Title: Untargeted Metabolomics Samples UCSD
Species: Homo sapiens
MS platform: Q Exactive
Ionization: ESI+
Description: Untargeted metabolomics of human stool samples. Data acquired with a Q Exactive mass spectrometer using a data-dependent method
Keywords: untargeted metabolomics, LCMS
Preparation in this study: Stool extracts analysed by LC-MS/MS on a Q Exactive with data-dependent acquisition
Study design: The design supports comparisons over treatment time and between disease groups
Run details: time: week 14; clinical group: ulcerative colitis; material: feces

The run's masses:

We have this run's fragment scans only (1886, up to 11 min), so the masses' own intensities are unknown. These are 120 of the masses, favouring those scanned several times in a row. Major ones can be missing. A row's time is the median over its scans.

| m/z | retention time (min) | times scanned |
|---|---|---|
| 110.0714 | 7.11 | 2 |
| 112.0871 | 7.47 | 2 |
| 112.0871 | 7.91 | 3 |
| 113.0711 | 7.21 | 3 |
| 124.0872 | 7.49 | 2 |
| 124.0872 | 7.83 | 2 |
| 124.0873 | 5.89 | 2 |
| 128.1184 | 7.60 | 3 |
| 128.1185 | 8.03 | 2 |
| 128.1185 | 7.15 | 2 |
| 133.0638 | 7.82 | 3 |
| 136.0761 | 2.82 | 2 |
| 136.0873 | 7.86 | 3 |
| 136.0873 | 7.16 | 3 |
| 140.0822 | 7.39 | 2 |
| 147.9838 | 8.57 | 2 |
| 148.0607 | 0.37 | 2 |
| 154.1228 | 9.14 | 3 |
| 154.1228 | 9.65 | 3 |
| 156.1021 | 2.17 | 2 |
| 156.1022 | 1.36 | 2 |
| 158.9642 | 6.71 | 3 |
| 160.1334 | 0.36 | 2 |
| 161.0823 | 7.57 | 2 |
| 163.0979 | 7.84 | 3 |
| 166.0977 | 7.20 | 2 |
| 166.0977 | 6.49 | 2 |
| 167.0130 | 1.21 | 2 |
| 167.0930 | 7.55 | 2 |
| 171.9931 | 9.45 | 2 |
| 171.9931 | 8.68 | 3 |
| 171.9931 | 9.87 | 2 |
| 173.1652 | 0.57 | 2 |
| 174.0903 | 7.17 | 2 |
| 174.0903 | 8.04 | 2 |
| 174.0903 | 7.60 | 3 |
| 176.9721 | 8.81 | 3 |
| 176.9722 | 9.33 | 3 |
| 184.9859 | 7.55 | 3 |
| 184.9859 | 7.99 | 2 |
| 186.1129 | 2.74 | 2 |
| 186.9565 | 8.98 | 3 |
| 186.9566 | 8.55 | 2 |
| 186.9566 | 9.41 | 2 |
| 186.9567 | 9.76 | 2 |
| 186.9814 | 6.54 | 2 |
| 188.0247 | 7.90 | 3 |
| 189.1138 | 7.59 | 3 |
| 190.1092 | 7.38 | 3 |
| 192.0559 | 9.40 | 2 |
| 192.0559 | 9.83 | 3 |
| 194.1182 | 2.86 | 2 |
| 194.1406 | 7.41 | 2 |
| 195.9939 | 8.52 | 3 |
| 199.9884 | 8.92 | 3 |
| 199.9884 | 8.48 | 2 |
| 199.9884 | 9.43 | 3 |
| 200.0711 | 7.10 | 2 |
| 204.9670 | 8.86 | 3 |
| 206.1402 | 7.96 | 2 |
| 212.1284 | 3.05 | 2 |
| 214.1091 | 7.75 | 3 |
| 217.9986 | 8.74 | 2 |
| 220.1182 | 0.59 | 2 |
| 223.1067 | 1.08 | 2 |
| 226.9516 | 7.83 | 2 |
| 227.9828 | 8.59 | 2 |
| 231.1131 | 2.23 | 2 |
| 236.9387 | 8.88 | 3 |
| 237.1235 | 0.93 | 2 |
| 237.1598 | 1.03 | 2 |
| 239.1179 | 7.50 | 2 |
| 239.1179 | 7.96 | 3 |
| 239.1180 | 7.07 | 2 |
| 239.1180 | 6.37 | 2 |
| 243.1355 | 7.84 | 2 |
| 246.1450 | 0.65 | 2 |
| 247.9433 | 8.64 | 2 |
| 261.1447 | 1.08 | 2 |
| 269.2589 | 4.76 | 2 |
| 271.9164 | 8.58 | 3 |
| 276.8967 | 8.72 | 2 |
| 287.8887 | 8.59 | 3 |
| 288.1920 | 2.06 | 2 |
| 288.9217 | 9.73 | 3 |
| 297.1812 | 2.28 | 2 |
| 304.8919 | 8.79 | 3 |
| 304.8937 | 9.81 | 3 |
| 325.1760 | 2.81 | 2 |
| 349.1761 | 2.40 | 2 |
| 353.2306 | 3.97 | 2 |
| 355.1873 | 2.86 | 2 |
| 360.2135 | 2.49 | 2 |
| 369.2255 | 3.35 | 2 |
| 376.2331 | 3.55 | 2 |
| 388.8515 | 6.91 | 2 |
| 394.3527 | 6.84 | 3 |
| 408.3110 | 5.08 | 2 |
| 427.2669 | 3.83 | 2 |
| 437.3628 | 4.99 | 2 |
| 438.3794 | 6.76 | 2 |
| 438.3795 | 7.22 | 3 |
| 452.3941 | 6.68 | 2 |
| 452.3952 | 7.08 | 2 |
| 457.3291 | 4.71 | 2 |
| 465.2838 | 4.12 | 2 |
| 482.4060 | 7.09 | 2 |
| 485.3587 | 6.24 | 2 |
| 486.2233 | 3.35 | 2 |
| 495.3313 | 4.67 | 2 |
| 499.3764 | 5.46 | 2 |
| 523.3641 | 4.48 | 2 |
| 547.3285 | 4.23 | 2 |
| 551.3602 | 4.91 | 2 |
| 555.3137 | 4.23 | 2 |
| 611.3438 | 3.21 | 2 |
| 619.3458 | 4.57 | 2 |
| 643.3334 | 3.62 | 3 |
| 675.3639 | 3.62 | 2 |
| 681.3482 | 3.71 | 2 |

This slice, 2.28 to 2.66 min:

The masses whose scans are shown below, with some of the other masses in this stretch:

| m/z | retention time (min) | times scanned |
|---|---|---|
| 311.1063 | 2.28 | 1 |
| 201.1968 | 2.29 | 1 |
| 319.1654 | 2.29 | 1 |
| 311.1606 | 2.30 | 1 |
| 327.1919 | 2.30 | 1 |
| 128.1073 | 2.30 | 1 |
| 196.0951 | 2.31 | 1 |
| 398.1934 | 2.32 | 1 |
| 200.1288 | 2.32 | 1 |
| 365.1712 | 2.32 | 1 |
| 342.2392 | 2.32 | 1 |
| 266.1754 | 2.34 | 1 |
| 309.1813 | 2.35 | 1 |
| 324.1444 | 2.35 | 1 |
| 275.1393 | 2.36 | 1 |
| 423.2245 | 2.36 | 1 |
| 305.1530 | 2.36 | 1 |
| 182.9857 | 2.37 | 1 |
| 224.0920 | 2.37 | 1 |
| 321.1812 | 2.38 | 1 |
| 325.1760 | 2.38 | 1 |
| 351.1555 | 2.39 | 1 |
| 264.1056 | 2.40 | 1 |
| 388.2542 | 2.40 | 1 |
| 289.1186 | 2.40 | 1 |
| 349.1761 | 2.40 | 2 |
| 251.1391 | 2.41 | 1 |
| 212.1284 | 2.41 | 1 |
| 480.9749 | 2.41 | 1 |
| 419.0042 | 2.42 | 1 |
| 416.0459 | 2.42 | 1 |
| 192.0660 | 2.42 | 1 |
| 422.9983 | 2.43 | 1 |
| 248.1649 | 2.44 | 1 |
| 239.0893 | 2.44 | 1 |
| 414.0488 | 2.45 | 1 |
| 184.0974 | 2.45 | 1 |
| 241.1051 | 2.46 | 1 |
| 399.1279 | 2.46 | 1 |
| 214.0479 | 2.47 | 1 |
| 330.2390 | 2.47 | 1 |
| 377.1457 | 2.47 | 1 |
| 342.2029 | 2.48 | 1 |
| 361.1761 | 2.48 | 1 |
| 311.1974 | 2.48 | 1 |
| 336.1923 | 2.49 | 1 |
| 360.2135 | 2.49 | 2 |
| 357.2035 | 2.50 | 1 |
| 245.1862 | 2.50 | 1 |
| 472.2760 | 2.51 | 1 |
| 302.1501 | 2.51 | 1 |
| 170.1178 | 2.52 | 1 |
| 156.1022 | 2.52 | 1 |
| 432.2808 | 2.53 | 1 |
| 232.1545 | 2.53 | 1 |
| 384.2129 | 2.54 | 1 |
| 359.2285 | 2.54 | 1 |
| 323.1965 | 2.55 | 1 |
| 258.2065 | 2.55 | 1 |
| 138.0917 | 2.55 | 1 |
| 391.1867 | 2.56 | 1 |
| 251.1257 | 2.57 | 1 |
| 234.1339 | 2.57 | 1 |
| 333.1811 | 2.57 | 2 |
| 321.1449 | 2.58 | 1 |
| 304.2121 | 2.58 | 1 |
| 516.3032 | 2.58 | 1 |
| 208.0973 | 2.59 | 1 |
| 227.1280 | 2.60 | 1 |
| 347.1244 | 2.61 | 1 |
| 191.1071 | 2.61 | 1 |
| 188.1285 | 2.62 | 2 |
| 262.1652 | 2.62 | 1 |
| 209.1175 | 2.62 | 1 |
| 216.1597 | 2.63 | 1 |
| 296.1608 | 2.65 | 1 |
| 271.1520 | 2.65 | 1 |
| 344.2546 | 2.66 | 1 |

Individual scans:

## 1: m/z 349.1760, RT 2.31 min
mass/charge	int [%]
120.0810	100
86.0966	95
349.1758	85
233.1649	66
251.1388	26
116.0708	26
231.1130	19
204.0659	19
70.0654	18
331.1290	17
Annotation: Peaks explained: 251.1388 C13H19N2O3+, 233.1649 C14H21N2O+, 120.0810 C8H10N+, 86.0966 C5H12N+. Ion C18H25N2O5+, likely [M+H]+ of C18H24N2O5; structure open.

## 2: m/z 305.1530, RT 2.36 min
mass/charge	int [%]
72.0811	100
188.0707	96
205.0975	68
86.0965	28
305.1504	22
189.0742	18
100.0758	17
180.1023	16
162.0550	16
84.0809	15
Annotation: Ranked ion formulas (unconfirmed): C13H25N2O4S+ 0.85. Top candidate: [M+H]+ of C13H24N2O4S. If C13H25N2O4S+: peaks explained: 205.0975 C11H13N2O2+, 72.0811 C4H10N+. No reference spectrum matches.

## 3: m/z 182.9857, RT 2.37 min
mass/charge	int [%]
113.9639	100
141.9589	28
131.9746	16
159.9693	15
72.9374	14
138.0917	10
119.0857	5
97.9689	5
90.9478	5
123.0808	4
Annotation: Reads as inorganic or metal-containing ion.

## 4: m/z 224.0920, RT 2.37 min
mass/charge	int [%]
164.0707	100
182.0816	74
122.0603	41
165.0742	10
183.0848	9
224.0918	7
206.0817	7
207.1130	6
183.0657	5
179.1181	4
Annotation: Ion C11H14NO4+, likely [M+H]+ of C11H13NO4; structure open.
Candidates for C11H13NO4 [M+H]+, with the chance of each:
- 3-(3-acetamido-4-hydroxyphenyl)propanoic acid, CC(=O)Nc1cc(CCC(=O)O)ccc1O 26%
- none of these 74%

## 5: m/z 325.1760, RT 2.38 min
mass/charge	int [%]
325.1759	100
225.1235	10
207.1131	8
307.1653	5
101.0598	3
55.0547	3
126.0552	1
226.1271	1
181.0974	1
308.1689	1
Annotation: Mass differences fit H2O to 307.1653. Tentative composition C16H25N2O5+. This scan alone may not settle the call.

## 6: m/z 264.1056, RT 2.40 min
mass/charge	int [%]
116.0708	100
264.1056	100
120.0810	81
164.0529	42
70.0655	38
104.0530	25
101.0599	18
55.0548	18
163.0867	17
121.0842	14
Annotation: Ranked ion formulas (unconfirmed): C14H18NO2S+ 0.83. Top candidate: [M+H]+ of C14H17NO2S. If C14H18NO2S+: fragment formulas: 164.0529 C9H10NS+, 120.0810 C8H10N+, 116.0708 C5H10NO2+, 104.0530 C4H10NS+, 101.0599 C5H9O2+, 70.0655 C4H8N+. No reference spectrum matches.

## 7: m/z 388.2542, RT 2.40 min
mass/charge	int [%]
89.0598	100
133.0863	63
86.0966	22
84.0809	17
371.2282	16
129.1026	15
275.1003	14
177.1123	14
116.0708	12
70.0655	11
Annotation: Assigned product ions: 133.0863 C6H13O3+, 89.0598 C4H9O2+. Composition C16H38NO9+; not identified further.

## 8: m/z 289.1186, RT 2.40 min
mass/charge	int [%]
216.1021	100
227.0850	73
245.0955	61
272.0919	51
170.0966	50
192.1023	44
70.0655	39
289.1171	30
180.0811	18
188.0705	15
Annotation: Ion C15H17N2O4+, likely [M+H]+ of C15H16N2O4; structure open. Class: Harmala alkaloids.
Candidates for C15H16N2O4 [M+H]+, with the chance of each:
- O=C(O)CCC1NC(C(=O)O)Cc2c1[nH]c1ccccc21 50%
- O=C(O)CCC1(C(=O)O)NCCc2c1[nH]c1ccccc21 5%
- none of these 45%

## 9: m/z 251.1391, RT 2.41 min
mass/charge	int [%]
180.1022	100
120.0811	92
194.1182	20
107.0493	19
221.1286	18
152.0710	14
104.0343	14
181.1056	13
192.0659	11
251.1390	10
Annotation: Ion C13H19N2O3+, likely [M+H]+ of C13H18N2O3; structure open.
Candidates for C13H18N2O3 [M+H]+, with the chance of each:
- COC(=O)C(Cc1ccccc1)NC(=O)C(C)N 18%
- none of these 82%

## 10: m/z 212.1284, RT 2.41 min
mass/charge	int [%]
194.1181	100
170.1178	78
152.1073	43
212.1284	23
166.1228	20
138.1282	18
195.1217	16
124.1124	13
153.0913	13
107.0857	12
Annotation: Ion C11H18NO3+, likely [M+H]+ of C11H17NO3; structure open.
Candidates for C11H17NO3 [M+H]+, with the chance of each:
- 1,4-diacetyl-3-butylazetidin-2-one, CCCCC1C(=O)N(C(C)=O)C1C(C)=O 7%
- 3-acetyl-5-butan-2-yl-5-methylpyrrolidine-2,4-dione, CCC(C)C1(C)NC(=O)C(C(C)=O)C1=O 5%
- 1-acetyl-3,3-dimethyl-5-propan-2-ylpyrrolidine-2,4-dione, CC(=O)N1C(=O)C(C)(C)C(=O)C1C(C)C 4%
- none of these 84%

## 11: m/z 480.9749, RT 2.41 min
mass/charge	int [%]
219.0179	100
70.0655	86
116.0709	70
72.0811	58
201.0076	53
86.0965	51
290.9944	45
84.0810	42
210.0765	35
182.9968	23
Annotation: Low-mass fragments fit 116.0709 C5H10NO2+, 86.0965 C5H12N+, 84.0810 C5H10N+, 72.0811 C4H10N+, 70.0655 C4H8N+. Formula: undetermined. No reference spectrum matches.

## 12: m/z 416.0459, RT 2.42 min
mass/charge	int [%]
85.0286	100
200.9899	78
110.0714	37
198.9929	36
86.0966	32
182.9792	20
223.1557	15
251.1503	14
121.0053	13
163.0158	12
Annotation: Tentative composition C12H23Cl3NO8+. The selected precursor is its M+2 isotope peak.

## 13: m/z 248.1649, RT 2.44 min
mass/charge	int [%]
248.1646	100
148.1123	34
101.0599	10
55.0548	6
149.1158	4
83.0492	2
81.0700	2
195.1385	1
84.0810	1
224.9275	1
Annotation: Composition C15H22NO2+; not identified further.

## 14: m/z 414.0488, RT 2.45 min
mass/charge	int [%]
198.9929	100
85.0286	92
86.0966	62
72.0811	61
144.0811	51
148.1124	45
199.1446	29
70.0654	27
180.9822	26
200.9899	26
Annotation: Composition C12H23Cl3NO8+; not identified further.

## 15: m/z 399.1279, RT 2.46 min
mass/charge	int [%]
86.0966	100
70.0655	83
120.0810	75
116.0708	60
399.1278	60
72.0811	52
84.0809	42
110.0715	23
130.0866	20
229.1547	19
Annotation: Tentatively Riboflavin, Cc1cc2nc3c(=O)[nH]c(=O)nc-3n(CC(O)C(O)C(O)CO)c2cc1C (C17H20N4O6, [M+Na]+). This ion alone may not settle the call.

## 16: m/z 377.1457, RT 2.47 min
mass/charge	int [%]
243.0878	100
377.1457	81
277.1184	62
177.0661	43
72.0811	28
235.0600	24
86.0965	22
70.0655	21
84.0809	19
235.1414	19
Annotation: Elutes with scan 15, and the two masses fit one molecule, C17H20N4O6, as [M+Na]+ there and [M+H]+ here. Peaks explained: 277.1184 C14H17N2O4+, 243.0878 C12H11N4O2+, 235.0600 C12H11O5+, 177.0661 C9H9N2O2+, 86.0965 C5H12N+, 72.0811 C4H10N+. Likely Riboflavin, Cc1cc2nc3c(=O)[nH]c(=O)nc-3n(CC(O)C(O)C(O)CO)c2cc1C or a close isomer (C17H20N4O6, [M+H]+). Class: Pteridines and derivatives.
Candidates for C17H20N4O6 [M+H]+, with the chance of each:
- Riboflavin, Cc1cc2nc3c(=O)[nH]c(=O)nc-3n(CC(O)C(O)C(O)CO)c2cc1C 45%
- Cc1cccc2c1nc1c(=O)n(C)c(=O)nc-1n2CC(O)C(O)C(O)CO 8%
- Cc1cc2nc(-c3nnco3)c(=O)n(CC(O)C(O)C(O)CO)c2cc1C 7%
- Cc1cc2nc3[nH]c(=O)n(CC(O)C(O)C(O)CO)c(=O)c3nc2cc1C 6%
- none of these 34%

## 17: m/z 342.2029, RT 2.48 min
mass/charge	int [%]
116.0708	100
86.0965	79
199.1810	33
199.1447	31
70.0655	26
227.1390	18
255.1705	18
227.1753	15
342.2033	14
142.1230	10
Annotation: Assigned product ions: 199.1810 C11H23N2O+, 116.0708 C5H10NO2+, 86.0965 C5H12N+. Ion C16H28N3O5+, likely [M+H]+ of C16H27N3O5; structure open.

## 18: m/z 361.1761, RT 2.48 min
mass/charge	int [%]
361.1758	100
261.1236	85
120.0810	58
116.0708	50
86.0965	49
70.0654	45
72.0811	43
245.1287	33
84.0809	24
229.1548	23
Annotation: Tentative composition C19H25N2O5+. This scan alone may not settle the call.

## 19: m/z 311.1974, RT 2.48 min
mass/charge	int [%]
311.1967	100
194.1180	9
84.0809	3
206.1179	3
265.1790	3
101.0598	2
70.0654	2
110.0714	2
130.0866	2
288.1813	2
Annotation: Ranked ion formulas (unconfirmed): C16H27N2O4+ 0.54. Top candidate: [M+H]+ of C16H26N2O4. If C16H27N2O4+: assigned ions: 194.1180 C11H16NO2+, 84.0809 C5H10N+. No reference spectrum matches.

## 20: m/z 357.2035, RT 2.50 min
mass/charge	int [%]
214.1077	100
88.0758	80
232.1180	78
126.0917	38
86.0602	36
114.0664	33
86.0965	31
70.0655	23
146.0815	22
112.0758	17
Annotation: Low-mass fragments fit 126.0917 C7H12NO+, 114.0664 C4H8N3O+, 88.0758 C4H10NO+, 86.0965 C5H12N+, 86.0602 C4H8NO+. Formula: undetermined. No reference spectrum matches.

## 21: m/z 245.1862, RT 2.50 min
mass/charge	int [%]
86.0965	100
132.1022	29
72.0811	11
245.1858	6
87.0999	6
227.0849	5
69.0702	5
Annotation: Fragments: 132.1022 C6H14NO2+, 86.0965 C5H12N+. [M+H]+, C12H24N2O3, C(N)(CC(C)C)C(=O)NC(C(=O)O)C(C)CC, H-Leu-Ile-OH [level 2] Regioisomers cannot be ruled out by MS2.

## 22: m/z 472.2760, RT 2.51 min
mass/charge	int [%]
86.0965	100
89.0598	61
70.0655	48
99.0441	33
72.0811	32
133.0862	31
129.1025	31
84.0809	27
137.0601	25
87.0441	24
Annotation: Composition C20H42NO11+; not identified further.

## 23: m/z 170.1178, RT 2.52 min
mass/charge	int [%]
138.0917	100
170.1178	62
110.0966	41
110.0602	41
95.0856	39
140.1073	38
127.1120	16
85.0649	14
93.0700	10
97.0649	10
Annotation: Assigned ions: 138.0917 C8H12NO+, 110.0966 C7H12N+. Composition C9H16NO2+; not identified further.

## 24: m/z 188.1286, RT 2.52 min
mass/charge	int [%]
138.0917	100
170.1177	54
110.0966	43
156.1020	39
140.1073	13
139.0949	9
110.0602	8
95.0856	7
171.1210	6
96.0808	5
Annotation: Ion C9H18NO3+, likely [M+H]+ of C9H17NO3; structure open.

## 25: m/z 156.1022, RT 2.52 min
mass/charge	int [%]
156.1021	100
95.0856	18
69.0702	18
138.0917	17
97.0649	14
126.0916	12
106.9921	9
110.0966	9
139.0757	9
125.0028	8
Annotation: Composition C8H14NO2+; not identified further.

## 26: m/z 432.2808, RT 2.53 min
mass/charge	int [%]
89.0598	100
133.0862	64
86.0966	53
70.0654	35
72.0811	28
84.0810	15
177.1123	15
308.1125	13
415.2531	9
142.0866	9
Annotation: Assigned ions: 415.2531 C18H39O10+, 177.1123 C8H17O4+, 133.0862 C6H13O3+, 89.0598 C4H9O2+. Composition C18H42NO10+; not identified further. Class: Organooxygen compounds.

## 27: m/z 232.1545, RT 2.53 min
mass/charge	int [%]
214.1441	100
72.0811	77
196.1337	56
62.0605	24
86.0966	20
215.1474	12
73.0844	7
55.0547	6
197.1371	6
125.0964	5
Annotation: Fragment formulas: 214.1441 C11H20NO3+, 196.1337 C11H18NO2+, 86.0966 C5H12N+, 72.0811 C4H10N+, 62.0605 C2H8NO+, 55.0547 C4H7+. Composition C11H22NO4+; not identified further.

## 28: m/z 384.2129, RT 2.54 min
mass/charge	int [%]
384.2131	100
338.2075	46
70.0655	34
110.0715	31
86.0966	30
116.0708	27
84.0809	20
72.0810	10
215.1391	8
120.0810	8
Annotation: Ion C18H30N3O6+, likely [M+H]+ of C18H29N3O6; structure open.
Candidates for C18H29N3O6 [M+H]+, with the chance of each:
- CCCNC(=O)C1OC1C(=O)NC(C(=O)N1CCCC1C(=O)O)C(C)CC 19%
- none of these 81%

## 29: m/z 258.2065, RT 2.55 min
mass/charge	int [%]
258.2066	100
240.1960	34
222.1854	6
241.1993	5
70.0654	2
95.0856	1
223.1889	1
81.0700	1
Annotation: Ion C14H28NO3+, likely [M+H]+ of C14H27NO3; structure open.
Candidates for C14H27NO3 [M+H]+, with the chance of each:
- CC1NC(CCCCCCCC(=O)O)CCC1O 21%
- none of these 79%

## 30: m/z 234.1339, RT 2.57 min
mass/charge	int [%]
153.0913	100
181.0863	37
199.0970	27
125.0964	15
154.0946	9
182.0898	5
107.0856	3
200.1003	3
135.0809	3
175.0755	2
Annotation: Ion C10H20NO5+, likely [M+NH4]+ of C10H16O5; structure open.

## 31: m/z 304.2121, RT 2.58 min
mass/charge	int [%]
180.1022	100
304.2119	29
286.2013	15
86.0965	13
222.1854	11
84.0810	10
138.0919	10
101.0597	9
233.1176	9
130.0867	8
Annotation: Mass differences fit H2O to 286.2013. Tentative composition C15H30NO5+. This scan alone may not settle the call.

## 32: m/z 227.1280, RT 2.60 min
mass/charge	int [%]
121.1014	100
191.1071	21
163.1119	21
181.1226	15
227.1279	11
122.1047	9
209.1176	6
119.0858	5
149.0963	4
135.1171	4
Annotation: Composition C12H19O4+; not identified further.

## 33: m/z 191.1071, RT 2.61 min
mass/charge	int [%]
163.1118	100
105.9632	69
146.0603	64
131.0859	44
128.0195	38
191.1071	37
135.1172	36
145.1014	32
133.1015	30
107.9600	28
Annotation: Composition C12H15O2+; not identified further.

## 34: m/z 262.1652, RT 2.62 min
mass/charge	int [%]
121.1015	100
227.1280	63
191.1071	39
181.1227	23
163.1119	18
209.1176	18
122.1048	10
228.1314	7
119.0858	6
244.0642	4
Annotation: Fragment formulas: 227.1280 C12H19O4+, 191.1071 C12H15O2+, 121.1015 C9H13+. Ion C12H24NO5+, likely [M+NH4]+ of C12H20O5; structure open.

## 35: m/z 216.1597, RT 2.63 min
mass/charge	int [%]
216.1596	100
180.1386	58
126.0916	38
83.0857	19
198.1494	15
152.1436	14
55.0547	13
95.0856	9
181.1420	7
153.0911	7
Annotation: Assigned product ions: 198.1494 C11H20NO2+, 180.1386 C11H18NO+, 126.0916 C7H12NO+, 83.0857 C6H11+. Composition C11H22NO3+; not identified further.

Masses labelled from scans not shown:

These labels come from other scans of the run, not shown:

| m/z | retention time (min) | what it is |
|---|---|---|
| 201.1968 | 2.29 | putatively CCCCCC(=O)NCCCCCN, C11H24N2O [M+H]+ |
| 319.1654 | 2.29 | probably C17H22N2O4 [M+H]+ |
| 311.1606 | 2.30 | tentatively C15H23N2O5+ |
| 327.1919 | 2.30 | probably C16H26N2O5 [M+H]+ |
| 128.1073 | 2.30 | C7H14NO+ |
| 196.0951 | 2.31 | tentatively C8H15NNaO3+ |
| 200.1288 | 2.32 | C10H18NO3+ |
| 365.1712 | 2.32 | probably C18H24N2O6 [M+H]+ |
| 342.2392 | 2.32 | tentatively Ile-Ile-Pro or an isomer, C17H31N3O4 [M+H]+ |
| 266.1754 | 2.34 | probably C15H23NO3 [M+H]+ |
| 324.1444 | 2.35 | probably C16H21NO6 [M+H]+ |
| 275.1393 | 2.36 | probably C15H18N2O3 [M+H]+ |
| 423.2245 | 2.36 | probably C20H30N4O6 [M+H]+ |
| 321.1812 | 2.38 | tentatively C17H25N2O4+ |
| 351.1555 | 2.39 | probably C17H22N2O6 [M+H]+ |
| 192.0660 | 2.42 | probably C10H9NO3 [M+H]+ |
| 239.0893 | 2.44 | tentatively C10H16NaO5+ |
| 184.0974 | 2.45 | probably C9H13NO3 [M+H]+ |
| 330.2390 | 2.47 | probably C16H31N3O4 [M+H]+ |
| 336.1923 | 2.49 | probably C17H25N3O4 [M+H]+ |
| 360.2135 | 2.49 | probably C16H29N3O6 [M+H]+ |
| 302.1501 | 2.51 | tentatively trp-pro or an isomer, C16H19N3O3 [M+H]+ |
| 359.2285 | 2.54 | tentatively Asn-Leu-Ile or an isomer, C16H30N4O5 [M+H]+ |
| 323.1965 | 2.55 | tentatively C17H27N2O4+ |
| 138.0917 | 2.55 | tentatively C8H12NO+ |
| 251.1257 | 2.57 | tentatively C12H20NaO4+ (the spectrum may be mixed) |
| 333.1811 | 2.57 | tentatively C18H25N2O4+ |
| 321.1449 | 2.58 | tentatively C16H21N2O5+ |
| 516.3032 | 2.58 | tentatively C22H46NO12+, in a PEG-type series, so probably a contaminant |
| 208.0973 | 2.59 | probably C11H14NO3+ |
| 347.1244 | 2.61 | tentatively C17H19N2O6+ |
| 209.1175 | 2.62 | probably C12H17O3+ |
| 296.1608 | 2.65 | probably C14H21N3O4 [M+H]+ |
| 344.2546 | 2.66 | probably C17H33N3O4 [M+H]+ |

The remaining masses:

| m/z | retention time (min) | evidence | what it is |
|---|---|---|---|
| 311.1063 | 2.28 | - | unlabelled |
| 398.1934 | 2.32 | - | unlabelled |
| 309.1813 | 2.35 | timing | probably [M+H-H2O]+ of the molecule that gives 327.1919 (C16H26N2O5) |
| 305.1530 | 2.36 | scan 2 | unlabelled |
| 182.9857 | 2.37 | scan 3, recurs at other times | probably an inorganic or metal-containing ion (perhaps background, or a peak's tail) |
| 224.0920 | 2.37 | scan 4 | probably C11H13NO4 [M+H]+ |
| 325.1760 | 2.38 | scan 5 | tentatively C16H25N2O5+ |
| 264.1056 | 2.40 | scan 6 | unlabelled |
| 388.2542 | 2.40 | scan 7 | C16H38NO9+ |
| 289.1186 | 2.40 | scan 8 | probably C15H16N2O4 [M+H]+ |
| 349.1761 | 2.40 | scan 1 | probably C18H24N2O5 [M+H]+ |
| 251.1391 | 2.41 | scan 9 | probably C13H18N2O3 [M+H]+ |
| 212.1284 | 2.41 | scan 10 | probably C11H17NO3 [M+H]+ |
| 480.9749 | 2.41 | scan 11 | unlabelled |
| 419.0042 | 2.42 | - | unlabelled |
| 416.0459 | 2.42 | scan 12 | perhaps an isotope peak of C12H23Cl3NO8+ |
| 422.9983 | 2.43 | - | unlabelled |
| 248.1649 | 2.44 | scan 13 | C15H22NO2+ |
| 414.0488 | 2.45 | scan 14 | C12H23Cl3NO8+ |
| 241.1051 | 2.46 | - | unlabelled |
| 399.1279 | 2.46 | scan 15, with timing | probably [M+Na]+ of the molecule that gives 377.1457 (likely Riboflavin or an isomer) |
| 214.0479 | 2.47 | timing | probably [M+Na]+ of the molecule that gives 192.0660 (C10H9NO3) |
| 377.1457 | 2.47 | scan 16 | likely Riboflavin or an isomer, C17H20N4O6 [M+H]+ |
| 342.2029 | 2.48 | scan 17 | probably C16H27N3O5 [M+H]+ |
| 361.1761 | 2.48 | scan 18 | tentatively C19H25N2O5+ |
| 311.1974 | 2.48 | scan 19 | unlabelled |
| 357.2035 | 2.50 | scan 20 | unlabelled |
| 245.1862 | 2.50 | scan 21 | putatively H-Leu-Ile-OH or an isomer, C12H24N2O3 [M+H]+ |
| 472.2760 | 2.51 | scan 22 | C20H42NO11+, in a PEG-type series, so probably a contaminant |
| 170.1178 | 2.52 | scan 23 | C9H16NO2+ |
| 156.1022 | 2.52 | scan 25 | C8H14NO2+ |
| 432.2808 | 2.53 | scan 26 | C18H42NO10+ |
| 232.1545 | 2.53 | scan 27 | C11H22NO4+ |
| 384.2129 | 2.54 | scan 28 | probably C18H29N3O6 [M+H]+ |
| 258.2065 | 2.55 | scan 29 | probably C14H27NO3 [M+H]+ |
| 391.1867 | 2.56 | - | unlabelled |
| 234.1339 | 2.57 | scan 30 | probably C10H16O5 [M+NH4]+ |
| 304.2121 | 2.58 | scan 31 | tentatively C15H30NO5+ |
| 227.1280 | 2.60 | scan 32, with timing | probably [M+H-H2O]+ of the molecule that gives 262.1652 (C12H20O5) |
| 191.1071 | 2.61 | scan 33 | C12H15O2+ |
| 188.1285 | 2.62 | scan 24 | probably C9H17NO3 [M+H]+ |
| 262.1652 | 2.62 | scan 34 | probably C12H20O5 [M+NH4]+ |
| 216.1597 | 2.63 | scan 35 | C11H22NO3+ |
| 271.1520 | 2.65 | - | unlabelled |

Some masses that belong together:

- At 2.30 min, 2 masses probably come from one molecule, C16H26N2O5: 327.1919 [M+H]+ and 309.1813 [M+H-H2O]+.
- At 2.42 min, 2 masses probably come from one molecule, C10H9NO3: 192.0660 [M+H]+ and 214.0479 [M+Na]+.
- At 2.47 min, 2 masses probably come from one molecule, likely Riboflavin or an isomer (C17H20N4O6): 377.1457 [M+H]+ and 399.1279 [M+Na]+.
- At 2.62 min, 2 masses probably come from one molecule, C12H20O5: 262.1652 [M+NH4]+ and 227.1280 [M+H-H2O]+.